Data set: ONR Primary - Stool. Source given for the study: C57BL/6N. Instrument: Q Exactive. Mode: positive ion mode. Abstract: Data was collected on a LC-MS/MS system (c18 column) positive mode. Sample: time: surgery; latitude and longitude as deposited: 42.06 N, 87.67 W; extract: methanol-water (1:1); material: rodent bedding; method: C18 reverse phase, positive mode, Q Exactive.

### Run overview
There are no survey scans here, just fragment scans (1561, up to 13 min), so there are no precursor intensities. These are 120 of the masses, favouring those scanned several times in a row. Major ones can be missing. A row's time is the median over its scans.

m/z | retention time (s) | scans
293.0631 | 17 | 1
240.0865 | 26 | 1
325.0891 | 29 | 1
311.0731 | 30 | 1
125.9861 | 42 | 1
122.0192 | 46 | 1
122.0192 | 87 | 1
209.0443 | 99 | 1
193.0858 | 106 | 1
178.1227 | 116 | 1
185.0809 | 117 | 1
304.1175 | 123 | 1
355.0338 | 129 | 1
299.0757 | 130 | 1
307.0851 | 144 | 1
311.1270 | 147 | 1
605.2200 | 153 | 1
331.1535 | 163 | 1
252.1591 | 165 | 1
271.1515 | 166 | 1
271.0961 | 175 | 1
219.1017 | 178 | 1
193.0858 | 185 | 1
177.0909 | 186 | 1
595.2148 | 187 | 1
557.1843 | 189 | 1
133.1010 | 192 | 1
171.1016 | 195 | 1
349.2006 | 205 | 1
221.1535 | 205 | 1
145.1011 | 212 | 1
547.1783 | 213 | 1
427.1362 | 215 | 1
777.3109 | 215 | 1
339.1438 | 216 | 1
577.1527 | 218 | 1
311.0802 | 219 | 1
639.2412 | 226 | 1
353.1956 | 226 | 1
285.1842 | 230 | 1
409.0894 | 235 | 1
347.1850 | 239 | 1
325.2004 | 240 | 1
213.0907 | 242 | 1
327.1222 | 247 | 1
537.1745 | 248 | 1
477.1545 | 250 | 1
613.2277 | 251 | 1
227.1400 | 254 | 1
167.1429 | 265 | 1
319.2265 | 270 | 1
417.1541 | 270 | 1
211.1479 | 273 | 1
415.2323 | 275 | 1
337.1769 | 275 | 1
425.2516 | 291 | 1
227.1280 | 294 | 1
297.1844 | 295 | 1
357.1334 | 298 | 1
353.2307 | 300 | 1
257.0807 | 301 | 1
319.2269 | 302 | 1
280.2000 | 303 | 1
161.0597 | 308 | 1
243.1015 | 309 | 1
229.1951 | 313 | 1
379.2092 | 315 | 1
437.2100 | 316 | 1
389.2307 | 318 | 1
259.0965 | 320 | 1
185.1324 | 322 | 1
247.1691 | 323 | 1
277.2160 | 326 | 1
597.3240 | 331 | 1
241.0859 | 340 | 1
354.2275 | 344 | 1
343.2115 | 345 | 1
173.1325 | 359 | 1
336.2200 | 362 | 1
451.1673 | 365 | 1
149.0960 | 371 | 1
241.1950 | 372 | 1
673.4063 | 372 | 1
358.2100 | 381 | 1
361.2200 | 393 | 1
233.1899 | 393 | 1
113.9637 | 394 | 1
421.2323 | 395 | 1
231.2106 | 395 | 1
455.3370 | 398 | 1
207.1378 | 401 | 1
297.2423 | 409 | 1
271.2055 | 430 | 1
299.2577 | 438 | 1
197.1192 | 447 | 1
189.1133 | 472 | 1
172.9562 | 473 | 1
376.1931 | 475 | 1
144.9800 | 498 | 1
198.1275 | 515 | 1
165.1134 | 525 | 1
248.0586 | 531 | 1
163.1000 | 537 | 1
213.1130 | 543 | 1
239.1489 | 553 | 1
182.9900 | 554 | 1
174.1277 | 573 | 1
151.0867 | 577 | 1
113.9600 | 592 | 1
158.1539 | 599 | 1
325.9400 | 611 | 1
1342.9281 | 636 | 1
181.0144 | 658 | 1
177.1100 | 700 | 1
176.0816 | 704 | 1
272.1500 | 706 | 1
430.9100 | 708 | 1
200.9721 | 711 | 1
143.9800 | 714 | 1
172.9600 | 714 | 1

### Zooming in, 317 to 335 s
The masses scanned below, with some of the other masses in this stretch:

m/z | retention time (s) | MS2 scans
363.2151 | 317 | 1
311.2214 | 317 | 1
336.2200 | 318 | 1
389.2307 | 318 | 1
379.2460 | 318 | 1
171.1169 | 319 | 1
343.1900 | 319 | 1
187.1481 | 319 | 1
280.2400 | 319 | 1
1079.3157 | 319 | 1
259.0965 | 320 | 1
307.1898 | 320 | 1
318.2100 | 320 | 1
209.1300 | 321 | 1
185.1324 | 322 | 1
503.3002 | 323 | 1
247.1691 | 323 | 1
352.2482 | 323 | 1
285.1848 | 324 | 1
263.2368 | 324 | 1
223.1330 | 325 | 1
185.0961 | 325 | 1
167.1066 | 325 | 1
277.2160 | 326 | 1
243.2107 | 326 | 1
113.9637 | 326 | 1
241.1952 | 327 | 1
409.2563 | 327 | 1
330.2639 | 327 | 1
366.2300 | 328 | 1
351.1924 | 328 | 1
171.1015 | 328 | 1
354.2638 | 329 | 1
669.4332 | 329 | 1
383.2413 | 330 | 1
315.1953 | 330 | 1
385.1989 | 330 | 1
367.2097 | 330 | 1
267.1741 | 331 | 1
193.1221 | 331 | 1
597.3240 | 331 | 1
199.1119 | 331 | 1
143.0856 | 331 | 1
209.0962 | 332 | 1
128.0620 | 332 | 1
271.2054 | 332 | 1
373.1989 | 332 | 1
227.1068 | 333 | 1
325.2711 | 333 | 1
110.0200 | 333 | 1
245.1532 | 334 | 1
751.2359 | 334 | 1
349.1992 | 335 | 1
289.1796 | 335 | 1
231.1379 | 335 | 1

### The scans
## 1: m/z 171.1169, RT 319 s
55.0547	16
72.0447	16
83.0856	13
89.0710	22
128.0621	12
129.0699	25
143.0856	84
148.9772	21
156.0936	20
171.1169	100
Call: Ion formula C13H15+; adduct and structure open. This scan alone may not settle the call. (p = 0.93).
Peak formulas, by exact mass:
- m/z 55.0547 C4H7+
- m/z 83.0856 C6H11+
- m/z 128.0621 C10H8+•
- m/z 129.0699 C10H9+
- m/z 143.0856 C11H11+
- m/z 156.0936 C12H12+•
- m/z 171.1169 precursor

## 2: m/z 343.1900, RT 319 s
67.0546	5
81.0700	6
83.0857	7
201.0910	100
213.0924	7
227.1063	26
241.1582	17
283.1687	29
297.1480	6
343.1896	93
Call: Ion C21H27O4+, likely [M+H]+ of C21H26O4; structure open. (p = 0.86).
Ranked candidates for C21H26O4 [M+H]+:
- C=CC(=O)Oc1ccc2c(c1)C1(C)CCCC(C)(C(=O)OC)C1CC2, p=0.07
- CC(=O)OCC1(C)CCCC2(C)c3ccc(C(C)=O)cc3C(=O)CC12 (in silico), p=0.07
- COC(=O)C1(C)CCCC2(C)C3=C(C=C4OC(=O)C=C4CC3)CCC12, p=0.06
- COC(=O)C1(C)CCCC2(C)c3cc4c(c(C)c3CCC12)CC(=O)O4, p=0.06
- C=Cc1cc(OC)cc2c1C(=O)CC1C(C)(C(=O)OC)CCCC21C, p=0.04
- other, p=0.70
Peak formulas, by exact mass:
- m/z 67.0546 C5H7+
- m/z 81.0700 C6H9+
- m/z 83.0857 C6H11+
- m/z 201.0910 C13H13O2+
- m/z 227.1063 C15H15O2+
- m/z 241.1582 C17H21O+
- m/z 283.1687 C19H23O2+
- m/z 297.1480 C19H21O3+
- m/z 343.1896 precursor

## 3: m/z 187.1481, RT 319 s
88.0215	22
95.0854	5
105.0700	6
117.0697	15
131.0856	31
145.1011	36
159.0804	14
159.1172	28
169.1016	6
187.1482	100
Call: Ion formula C14H19+; adduct and structure open. (p = 1.00).
Peak formulas, by exact mass:
- m/z 95.0854 C7H11+
- m/z 105.0700 C8H9+
- m/z 117.0697 C9H9+
- m/z 131.0856 C10H11+
- m/z 145.1011 C11H13+
- m/z 159.1172 C12H15+
- m/z 187.1482 precursor

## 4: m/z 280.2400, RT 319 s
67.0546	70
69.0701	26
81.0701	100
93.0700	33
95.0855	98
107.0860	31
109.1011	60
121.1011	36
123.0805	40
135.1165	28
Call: Ion formula probably C16H35KN+. This ion alone may not settle the call.

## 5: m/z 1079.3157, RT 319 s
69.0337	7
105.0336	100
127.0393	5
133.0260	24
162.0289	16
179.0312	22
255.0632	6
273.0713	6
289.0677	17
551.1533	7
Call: Fragments with one fitting formula: 127.0393 C6H7O3+, 69.0337 C4H5O+. Formula: undetermined. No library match.

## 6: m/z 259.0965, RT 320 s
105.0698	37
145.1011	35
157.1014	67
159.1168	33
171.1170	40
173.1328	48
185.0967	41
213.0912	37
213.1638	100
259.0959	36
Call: Ion formula C15H15O4+; adduct and structure open. (p = 1.00).
Peak formulas, by exact mass:
- m/z 105.0698 C8H9+
- m/z 145.1011 C11H13+
- m/z 157.1014 C12H13+
- m/z 159.1168 C12H15+
- m/z 171.1170 C13H15+
- m/z 185.0967 C13H13O+
- m/z 213.0912 C14H13O2+
- m/z 259.0959 precursor

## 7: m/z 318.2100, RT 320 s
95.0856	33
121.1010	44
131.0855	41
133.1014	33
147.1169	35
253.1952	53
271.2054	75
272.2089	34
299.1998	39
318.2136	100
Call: Fragments with one fitting formula: 95.0856 C7H11+. Formula: undetermined. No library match.

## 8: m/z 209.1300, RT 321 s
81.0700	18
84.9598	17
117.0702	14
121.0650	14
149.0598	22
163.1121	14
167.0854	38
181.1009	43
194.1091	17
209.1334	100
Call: Fragments with one fitting formula: 163.1121 C11H15O+, 121.0650 C8H9O+, 117.0702 C9H9+, 81.0700 C6H9+. Formula: undetermined. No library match.

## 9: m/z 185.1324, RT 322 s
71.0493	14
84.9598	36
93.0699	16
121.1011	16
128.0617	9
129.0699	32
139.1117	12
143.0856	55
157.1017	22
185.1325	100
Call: Ion formula probably C14H17+. (p = 0.85).
Peak formulas, by exact mass:
- m/z 93.0699 C7H9+
- m/z 121.1011 C9H13+
- m/z 128.0617 C10H8+•
- m/z 129.0699 C10H9+
- m/z 143.0856 C11H11+
- m/z 157.1017 C12H13+
- m/z 185.1325 precursor

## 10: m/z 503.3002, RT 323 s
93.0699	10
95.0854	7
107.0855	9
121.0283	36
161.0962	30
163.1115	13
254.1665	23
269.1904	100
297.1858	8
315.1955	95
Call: Ion C29H43O7+, likely [M+H]+ of C29H42O7; structure open. (p = 0.81).
Ranked candidates for C29H42O7 [M+H]+:
- CC(C)C1=CC2CC3(C=O)C4CCC(C)C4CC2(COC2CC4OC(C)(C)OC4C(C)O2)C13C(=O)O, p=0.13
- CC(C)C1=CC2CC3(C=O)C4CCC(C)C4CC2(COC2OC(C)C4OCC(C)C4C2O)C13C(=O)O, p=0.07
- CCCOC1C(C)OC(OCC23CC4C(C)CCC4C4(C=O)CC2C=C(C(C)C)C43C(=O)O)C2OC12, p=0.04
- other, p=0.76
Peak formulas, by exact mass:
- m/z 93.0699 C7H9+
- m/z 95.0854 C7H11+
- m/z 107.0855 C8H11+
- m/z 121.0283 C7H5O2+
- m/z 161.0962 C11H13O+
- m/z 163.1115 C11H15O+
- m/z 254.1665 C18H22O+•
- m/z 269.1904 C19H25O+
- m/z 297.1858 C20H25O2+
- m/z 315.1955 C20H27O3+

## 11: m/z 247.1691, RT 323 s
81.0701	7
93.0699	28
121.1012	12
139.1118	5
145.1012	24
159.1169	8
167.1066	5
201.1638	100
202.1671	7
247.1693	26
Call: Ion C16H23O2+, likely [M+H]+ of C16H22O2; structure open. (p = 0.86).
Peak formulas, by exact mass:
- m/z 81.0701 C6H9+
- m/z 93.0699 C7H9+
- m/z 121.1012 C9H13+
- m/z 139.1118 C9H15O+
- m/z 145.1012 C11H13+
- m/z 159.1169 C12H15+
- m/z 167.1066 C10H15O2+
- m/z 201.1638 C15H21+
- m/z 247.1693 precursor

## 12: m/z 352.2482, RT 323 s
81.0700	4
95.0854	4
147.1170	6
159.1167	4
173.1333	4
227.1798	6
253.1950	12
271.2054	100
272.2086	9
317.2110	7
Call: Ion C20H34NO4+, likely [M+NH4]+ of C20H30O4; structure open. (p = 0.94).
Ranked candidates for C20H30O4 [M+NH4]+:
- CC12CCC3(C1)C(=O)CC1C(C)(C(=O)O)CCCC1(C)C3C(O)C2, p=0.06
- CC12CCOC1C1C(=O)CC3C(C)(C(=O)O)CCCC3(C)C1CC2, p=0.05
- other, p=0.89
Peak formulas, by exact mass:
- m/z 147.1170 C11H15+
- m/z 227.1798 C17H23+
- m/z 253.1950 C19H25+
- m/z 271.2054 C19H27O+
- m/z 317.2110 C20H29O3+

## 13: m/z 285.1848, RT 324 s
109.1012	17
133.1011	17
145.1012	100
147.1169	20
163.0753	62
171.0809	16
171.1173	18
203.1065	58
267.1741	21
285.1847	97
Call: Ion formula C19H25O2+; adduct and structure open. (p = 1.00).
Peak formulas, by exact mass:
- m/z 109.1012 C8H13+
- m/z 133.1011 C10H13+
- m/z 145.1012 C11H13+
- m/z 147.1169 C11H15+
- m/z 163.0753 C10H11O2+
- m/z 171.0809 C12H11O+
- m/z 171.1173 C13H15+
- m/z 203.1065 C13H15O2+
- m/z 267.1741 C19H23O+
- m/z 285.1847 precursor

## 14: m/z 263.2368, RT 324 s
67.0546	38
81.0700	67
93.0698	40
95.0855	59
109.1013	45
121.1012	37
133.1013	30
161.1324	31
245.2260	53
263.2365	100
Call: Ion formula C18H31O+; adduct and structure open. (p = 1.00). Class: Fatty Acyls.
Peak formulas, by exact mass:
- m/z 67.0546 C5H7+
- m/z 81.0700 C6H9+
- m/z 93.0698 C7H9+
- m/z 95.0855 C7H11+
- m/z 109.1013 C8H13+
- m/z 121.1012 C9H13+
- m/z 133.1013 C10H13+
- m/z 161.1324 C12H17+
- m/z 245.2260 C18H29+
- m/z 263.2365 precursor

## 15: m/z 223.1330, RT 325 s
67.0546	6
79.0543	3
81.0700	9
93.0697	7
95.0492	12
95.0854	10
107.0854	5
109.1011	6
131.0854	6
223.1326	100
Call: Ion formula C13H19O3+; adduct and structure open. (p = 1.00).
Peak formulas, by exact mass:
- m/z 67.0546 C5H7+
- m/z 79.0543 C6H7+
- m/z 81.0700 C6H9+
- m/z 93.0697 C7H9+
- m/z 95.0492 C6H7O+
- m/z 95.0854 C7H11+
- m/z 107.0854 C8H11+
- m/z 109.1011 C8H13+
- m/z 131.0854 C10H11+
- m/z 223.1326 precursor

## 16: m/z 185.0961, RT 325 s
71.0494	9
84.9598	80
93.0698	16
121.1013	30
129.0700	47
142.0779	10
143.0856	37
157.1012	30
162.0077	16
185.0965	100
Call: Ion formula probably C13H13O+. This ion alone may not settle the call. (p = 0.87).
Peak formulas, by exact mass:
- m/z 71.0494 C4H7O+
- m/z 93.0698 C7H9+
- m/z 129.0700 C10H9+
- m/z 142.0779 C11H10+•
- m/z 143.0856 C11H11+
- m/z 157.1012 C12H13+
- m/z 185.0965 precursor

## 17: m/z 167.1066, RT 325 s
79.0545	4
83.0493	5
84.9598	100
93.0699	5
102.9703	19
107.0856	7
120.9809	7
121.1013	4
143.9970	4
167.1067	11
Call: Ion formula probably C10H15O2+. Some main peaks are unassigned, so the spectrum may be mixed.

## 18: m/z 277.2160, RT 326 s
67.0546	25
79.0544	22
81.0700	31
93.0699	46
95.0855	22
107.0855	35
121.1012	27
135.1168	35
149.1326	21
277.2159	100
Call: Ion formula C18H29O2+; adduct and structure open. (p = 1.00).
Peak formulas, by exact mass:
- m/z 67.0546 C5H7+
- m/z 79.0544 C6H7+
- m/z 81.0700 C6H9+
- m/z 93.0699 C7H9+
- m/z 95.0855 C7H11+
- m/z 107.0855 C8H11+
- m/z 121.1012 C9H13+
- m/z 135.1168 C10H15+
- m/z 149.1326 C11H17+
- m/z 277.2159 precursor

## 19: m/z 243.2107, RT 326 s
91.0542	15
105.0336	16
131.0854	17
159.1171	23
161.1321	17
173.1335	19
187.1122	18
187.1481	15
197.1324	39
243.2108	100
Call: Ion formula probably C18H27+. (p = 0.78).
Peak formulas, by exact mass:
- m/z 91.0542 C7H7+
- m/z 131.0854 C10H11+
- m/z 159.1171 C12H15+
- m/z 161.1321 C12H17+
- m/z 173.1335 C13H17+
- m/z 187.1481 C14H19+
- m/z 243.2108 precursor

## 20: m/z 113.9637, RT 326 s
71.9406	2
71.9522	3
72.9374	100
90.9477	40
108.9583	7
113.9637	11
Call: Probably not a sample metabolite as such: iron adduct ion, FeC2H4NO+. (p = 0.97)

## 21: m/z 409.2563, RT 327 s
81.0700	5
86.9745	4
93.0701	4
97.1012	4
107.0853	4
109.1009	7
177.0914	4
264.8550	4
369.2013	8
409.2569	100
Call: Ion formula probably C21H38NaO6+. This scan alone may not settle the call. (p = 0.71).
Peak formulas, by exact mass:
- m/z 81.0700 C6H9+
- m/z 93.0701 C7H9+
- m/z 97.1012 C7H13+
- m/z 107.0853 C8H11+
- m/z 109.1009 C8H13+
- m/z 177.0914 C11H13O2+
- m/z 409.2569 precursor

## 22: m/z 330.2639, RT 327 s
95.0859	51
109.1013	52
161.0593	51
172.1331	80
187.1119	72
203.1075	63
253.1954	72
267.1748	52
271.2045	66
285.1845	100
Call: Ion formula probably C18H36NO4+.

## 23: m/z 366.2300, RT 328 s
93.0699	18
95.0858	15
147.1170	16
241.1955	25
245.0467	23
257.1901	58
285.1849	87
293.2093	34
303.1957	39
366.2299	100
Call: Fragments with one fitting formula: 147.1170 C11H15+, 95.0858 C7H11+, 93.0699 C7H9+. Formula: undetermined. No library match.

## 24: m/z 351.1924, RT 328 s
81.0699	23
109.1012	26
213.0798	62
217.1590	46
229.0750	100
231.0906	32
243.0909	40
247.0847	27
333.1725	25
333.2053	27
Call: Fragments with one fitting formula: 109.1012 C8H13+, 81.0699 C6H9+. Formula: undetermined. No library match.

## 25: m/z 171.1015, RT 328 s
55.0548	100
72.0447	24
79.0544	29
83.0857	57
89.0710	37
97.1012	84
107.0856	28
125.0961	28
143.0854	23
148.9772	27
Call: Ion formula C9H15O3+; adduct and structure open. (p = 1.00). Class: Lactones.
Peak formulas, by exact mass:
- m/z 55.0548 C4H7+
- m/z 79.0544 C6H7+
- m/z 83.0857 C6H11+
- m/z 97.1012 C7H13+
- m/z 107.0856 C8H11+
- m/z 125.0961 C8H13O+

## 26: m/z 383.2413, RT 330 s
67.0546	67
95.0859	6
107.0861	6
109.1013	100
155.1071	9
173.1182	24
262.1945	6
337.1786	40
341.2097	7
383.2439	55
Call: Ion formula probably C21H35O6+. This scan alone may not settle the call. (p = 0.56).
Peak formulas, by exact mass:
- m/z 67.0546 C5H7+
- m/z 95.0859 C7H11+
- m/z 107.0861 C8H11+
- m/z 109.1013 C8H13+
- m/z 155.1071 C9H15O2+
- m/z 173.1182 C9H17O3+
- m/z 383.2439 precursor

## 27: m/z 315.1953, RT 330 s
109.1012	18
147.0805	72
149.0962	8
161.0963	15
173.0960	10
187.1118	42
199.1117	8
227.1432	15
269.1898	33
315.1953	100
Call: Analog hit: 12-Hydroxyabietic acid | CC(C)C1=CC2=CCC3C(C)(C(=O)O)CCCC3(C)C2CC1O | [M+H-H2O]+ | delta +13.9793 | +O -H2. Ion formula C20H27O3+. The scaffold is a hypothesis.
Peak formulas, by exact mass:
- m/z 109.1012 C8H13+
- m/z 147.0805 C10H11O+
- m/z 149.0962 C10H13O+
- m/z 161.0963 C11H13O+
- m/z 173.0960 C12H13O+
- m/z 187.1118 C13H15O+
- m/z 199.1117 C14H15O+
- m/z 227.1432 C16H19O+
- m/z 269.1898 C19H25O+
- m/z 315.1953 precursor

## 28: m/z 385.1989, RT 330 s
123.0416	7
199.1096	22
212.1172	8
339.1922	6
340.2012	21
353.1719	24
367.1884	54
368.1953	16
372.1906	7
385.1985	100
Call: Ion C21H30NaO5+, likely [M+Na]+ of C21H30O5; structure open. (p = 0.93).
Peak formulas, by exact mass:
- m/z 123.0416 C5H8NaO2+
- m/z 199.1096 C12H16NaO+
- m/z 212.1172 C13H17NaO+•
- m/z 339.1922 C20H28NaO3+
- m/z 340.2012 C20H29NaO3+•
- m/z 353.1719 C20H26NaO4+
- m/z 367.1884 C21H28NaO4+
- m/z 368.1953 C21H29NaO4+•
- m/z 372.1906 C20H29NaO5+•
- m/z 385.1985 precursor

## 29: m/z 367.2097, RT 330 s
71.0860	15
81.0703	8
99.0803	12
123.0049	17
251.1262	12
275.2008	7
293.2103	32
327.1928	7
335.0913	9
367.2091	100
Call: Precursor loses C2H2O3 to 293.2103. Fragments with one fitting formula: 99.0803 C6H11O+, 81.0703 C6H9+, 71.0860 C5H11+. Formula: undetermined. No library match.

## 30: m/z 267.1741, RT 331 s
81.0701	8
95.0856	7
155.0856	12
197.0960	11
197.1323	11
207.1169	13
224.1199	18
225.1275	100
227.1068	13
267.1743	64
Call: Ion formula C19H23O+; adduct and structure open. (p = 1.00).
Peak formulas, by exact mass:
- m/z 81.0701 C6H9+
- m/z 95.0856 C7H11+
- m/z 155.0856 C12H11+
- m/z 197.0960 C14H13O+
- m/z 197.1323 C15H17+
- m/z 207.1169 C16H15+
- m/z 224.1199 C16H16O+•
- m/z 225.1275 C16H17O+
- m/z 267.1743 precursor

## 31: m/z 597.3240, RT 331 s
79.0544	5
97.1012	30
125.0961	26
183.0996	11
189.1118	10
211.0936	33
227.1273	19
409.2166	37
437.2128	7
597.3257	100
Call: Ion formula probably C29H50NaO11+. (p = 0.85).
Peak formulas, by exact mass:
- m/z 79.0544 C6H7+
- m/z 97.1012 C7H13+
- m/z 125.0961 C8H13O+
- m/z 183.0996 C8H16NaO3+
- m/z 189.1118 C9H17O4+
- m/z 211.0936 C9H16NaO4+
- m/z 227.1273 C12H19O4+
- m/z 597.3257 precursor

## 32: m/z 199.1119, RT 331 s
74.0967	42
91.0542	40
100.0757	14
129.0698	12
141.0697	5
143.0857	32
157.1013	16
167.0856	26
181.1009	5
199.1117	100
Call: Ion formula C14H15O+; adduct and structure open. (p = 0.99).
Peak formulas, by exact mass:
- m/z 91.0542 C7H7+
- m/z 129.0698 C10H9+
- m/z 141.0697 C11H9+
- m/z 143.0857 C11H11+
- m/z 157.1013 C12H13+
- m/z 167.0856 C13H11+
- m/z 181.1009 C14H13+
- m/z 199.1117 precursor

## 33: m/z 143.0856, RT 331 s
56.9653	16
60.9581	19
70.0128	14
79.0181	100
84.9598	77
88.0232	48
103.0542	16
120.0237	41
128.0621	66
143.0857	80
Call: Ion formula C11H11+; adduct and structure open. May be an in-source fragment. Some main peaks are unassigned, so the spectrum may be mixed.

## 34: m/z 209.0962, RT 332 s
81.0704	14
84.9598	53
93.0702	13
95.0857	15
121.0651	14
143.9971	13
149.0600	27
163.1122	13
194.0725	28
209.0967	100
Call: Ion formula C15H13O+; adduct and structure open. This ion alone may not settle the call.

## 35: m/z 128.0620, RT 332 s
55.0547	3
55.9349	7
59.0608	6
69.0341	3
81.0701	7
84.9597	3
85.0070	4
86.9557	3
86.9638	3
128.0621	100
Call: Likely inorganic or metal-containing ion. This scan alone may not settle the call. (p = 0.78)

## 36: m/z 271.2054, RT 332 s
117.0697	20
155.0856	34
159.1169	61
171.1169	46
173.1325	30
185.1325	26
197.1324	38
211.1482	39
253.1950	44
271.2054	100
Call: Ion formula C19H27O+; adduct and structure open. (p = 1.00).
Peak formulas, by exact mass:
- m/z 117.0697 C9H9+
- m/z 155.0856 C12H11+
- m/z 159.1169 C12H15+
- m/z 171.1169 C13H15+
- m/z 173.1325 C13H17+
- m/z 185.1325 C14H17+
- m/z 197.1324 C15H17+
- m/z 211.1482 C16H19+
- m/z 253.1950 C19H25+
- m/z 271.2054 precursor

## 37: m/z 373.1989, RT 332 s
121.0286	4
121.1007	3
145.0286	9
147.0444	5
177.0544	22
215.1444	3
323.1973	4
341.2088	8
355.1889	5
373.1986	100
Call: Precursor loses H2O to 355.1889. Fragments with one fitting formula: 121.1007 C9H13+. Formula candidates: C15H34O8P+, score 0.50. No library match.

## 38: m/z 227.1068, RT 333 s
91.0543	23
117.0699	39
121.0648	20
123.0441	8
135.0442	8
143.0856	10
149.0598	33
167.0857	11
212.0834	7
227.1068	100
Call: [M+H]+ of C15H14O2; best candidate, uncertain: Pinosylvin methyl ether, COc1cc(O)cc(C=Cc2ccccc2)c1. (p = 0.65). Class: Stilbenes.
Ranked candidates for C15H14O2 [M+H]+:
- Pinosylvin methyl ether, COc1cc(O)cc(C=Cc2ccccc2)c1, p=0.65
- C=C1C(OC)=CC(=O)C1C=Cc1ccccc1, p=0.04
- 5-methoxy-2-[(E)-2-phenylethenyl]phenol, COc1ccc(C=Cc2ccccc2)c(O)c1, p=0.03
- other, p=0.28
Peak formulas, by exact mass:
- m/z 91.0543 C7H7+
- m/z 117.0699 C9H9+
- m/z 121.0648 C8H9O+
- m/z 123.0441 C7H7O2+
- m/z 135.0442 C8H7O2+
- m/z 143.0856 C11H11+
- m/z 149.0598 C9H9O2+
- m/z 167.0857 C13H11+
- m/z 212.0834 C14H12O2+•
- m/z 227.1068 precursor

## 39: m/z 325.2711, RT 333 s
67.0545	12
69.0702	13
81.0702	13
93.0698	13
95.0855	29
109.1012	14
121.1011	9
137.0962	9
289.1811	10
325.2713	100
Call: Fragments with one fitting formula: 121.1011 C9H13+, 109.1012 C8H13+, 95.0855 C7H11+, 93.0698 C7H9+, 81.0702 C6H9+, 69.0702 C5H9+, 67.0545 C5H7+. Formula: undetermined. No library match.

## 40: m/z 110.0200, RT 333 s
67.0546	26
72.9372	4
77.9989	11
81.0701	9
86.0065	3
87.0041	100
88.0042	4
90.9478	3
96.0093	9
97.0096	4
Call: Formula: undetermined. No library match.

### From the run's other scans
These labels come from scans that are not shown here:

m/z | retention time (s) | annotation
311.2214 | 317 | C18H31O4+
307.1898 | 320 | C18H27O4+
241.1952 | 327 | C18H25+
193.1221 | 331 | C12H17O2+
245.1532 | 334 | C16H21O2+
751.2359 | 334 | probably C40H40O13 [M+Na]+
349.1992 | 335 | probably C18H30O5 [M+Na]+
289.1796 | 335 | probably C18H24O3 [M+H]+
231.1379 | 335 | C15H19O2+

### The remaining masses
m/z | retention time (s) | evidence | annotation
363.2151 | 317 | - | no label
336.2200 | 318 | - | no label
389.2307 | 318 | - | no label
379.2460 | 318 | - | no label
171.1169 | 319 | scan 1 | probably C13H15+
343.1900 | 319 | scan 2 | probably C21H26O4 [M+H]+
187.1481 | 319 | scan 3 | C14H19+
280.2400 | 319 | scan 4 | tentatively C16H35KN+
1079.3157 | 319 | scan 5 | no label
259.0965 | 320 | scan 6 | C15H15O4+
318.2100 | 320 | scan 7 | no label
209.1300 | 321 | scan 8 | no label
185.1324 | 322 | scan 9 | tentatively C14H17+
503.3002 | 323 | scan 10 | probably C29H42O7 [M+H]+
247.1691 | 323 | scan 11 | probably C16H22O2 [M+H]+
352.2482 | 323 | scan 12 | probably C20H30O4 [M+NH4]+
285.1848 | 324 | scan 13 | C19H25O2+
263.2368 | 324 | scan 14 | C18H31O+
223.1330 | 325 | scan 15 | C13H19O3+
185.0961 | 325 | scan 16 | tentatively C13H13O+
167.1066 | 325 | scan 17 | tentatively C10H15O2+ (the spectrum may be mixed)
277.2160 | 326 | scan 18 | C18H29O2+
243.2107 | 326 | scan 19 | tentatively C18H27+
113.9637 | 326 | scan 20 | probably an iron adduct ion
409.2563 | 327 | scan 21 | tentatively C21H38NaO6+
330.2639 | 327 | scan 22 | tentatively C18H36NO4+
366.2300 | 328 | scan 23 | no label
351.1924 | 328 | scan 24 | no label
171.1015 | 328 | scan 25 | C9H15O3+
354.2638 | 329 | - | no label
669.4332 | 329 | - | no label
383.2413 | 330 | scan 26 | tentatively C21H35O6+
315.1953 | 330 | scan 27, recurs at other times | C20H27O3+ (perhaps background, or a peak's tail)
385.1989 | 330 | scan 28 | probably C21H30O5 [M+Na]+
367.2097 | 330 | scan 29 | no label
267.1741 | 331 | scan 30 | C19H23O+
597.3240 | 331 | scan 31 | tentatively C29H50NaO11+
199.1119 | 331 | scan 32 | C14H15O+
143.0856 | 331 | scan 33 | probably C11H11+ (the spectrum may be mixed)
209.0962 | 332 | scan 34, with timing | probably [M+H-H2O]+ of the molecule that gives 227.1068 (tentatively Pinosylvin methyl ether)
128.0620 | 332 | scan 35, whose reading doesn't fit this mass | no label
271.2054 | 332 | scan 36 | C19H27O+
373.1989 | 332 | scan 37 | no label
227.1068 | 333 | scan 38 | tentatively Pinosylvin methyl ether, C15H14O2 [M+H]+
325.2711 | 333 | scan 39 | no label
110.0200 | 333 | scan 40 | no label

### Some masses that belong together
- At 333 s, 2 masses probably come from one molecule, tentatively Pinosylvin methyl ether (C15H14O2): 227.1068 [M+H]+ and 209.0962 [M+H-H2O]+.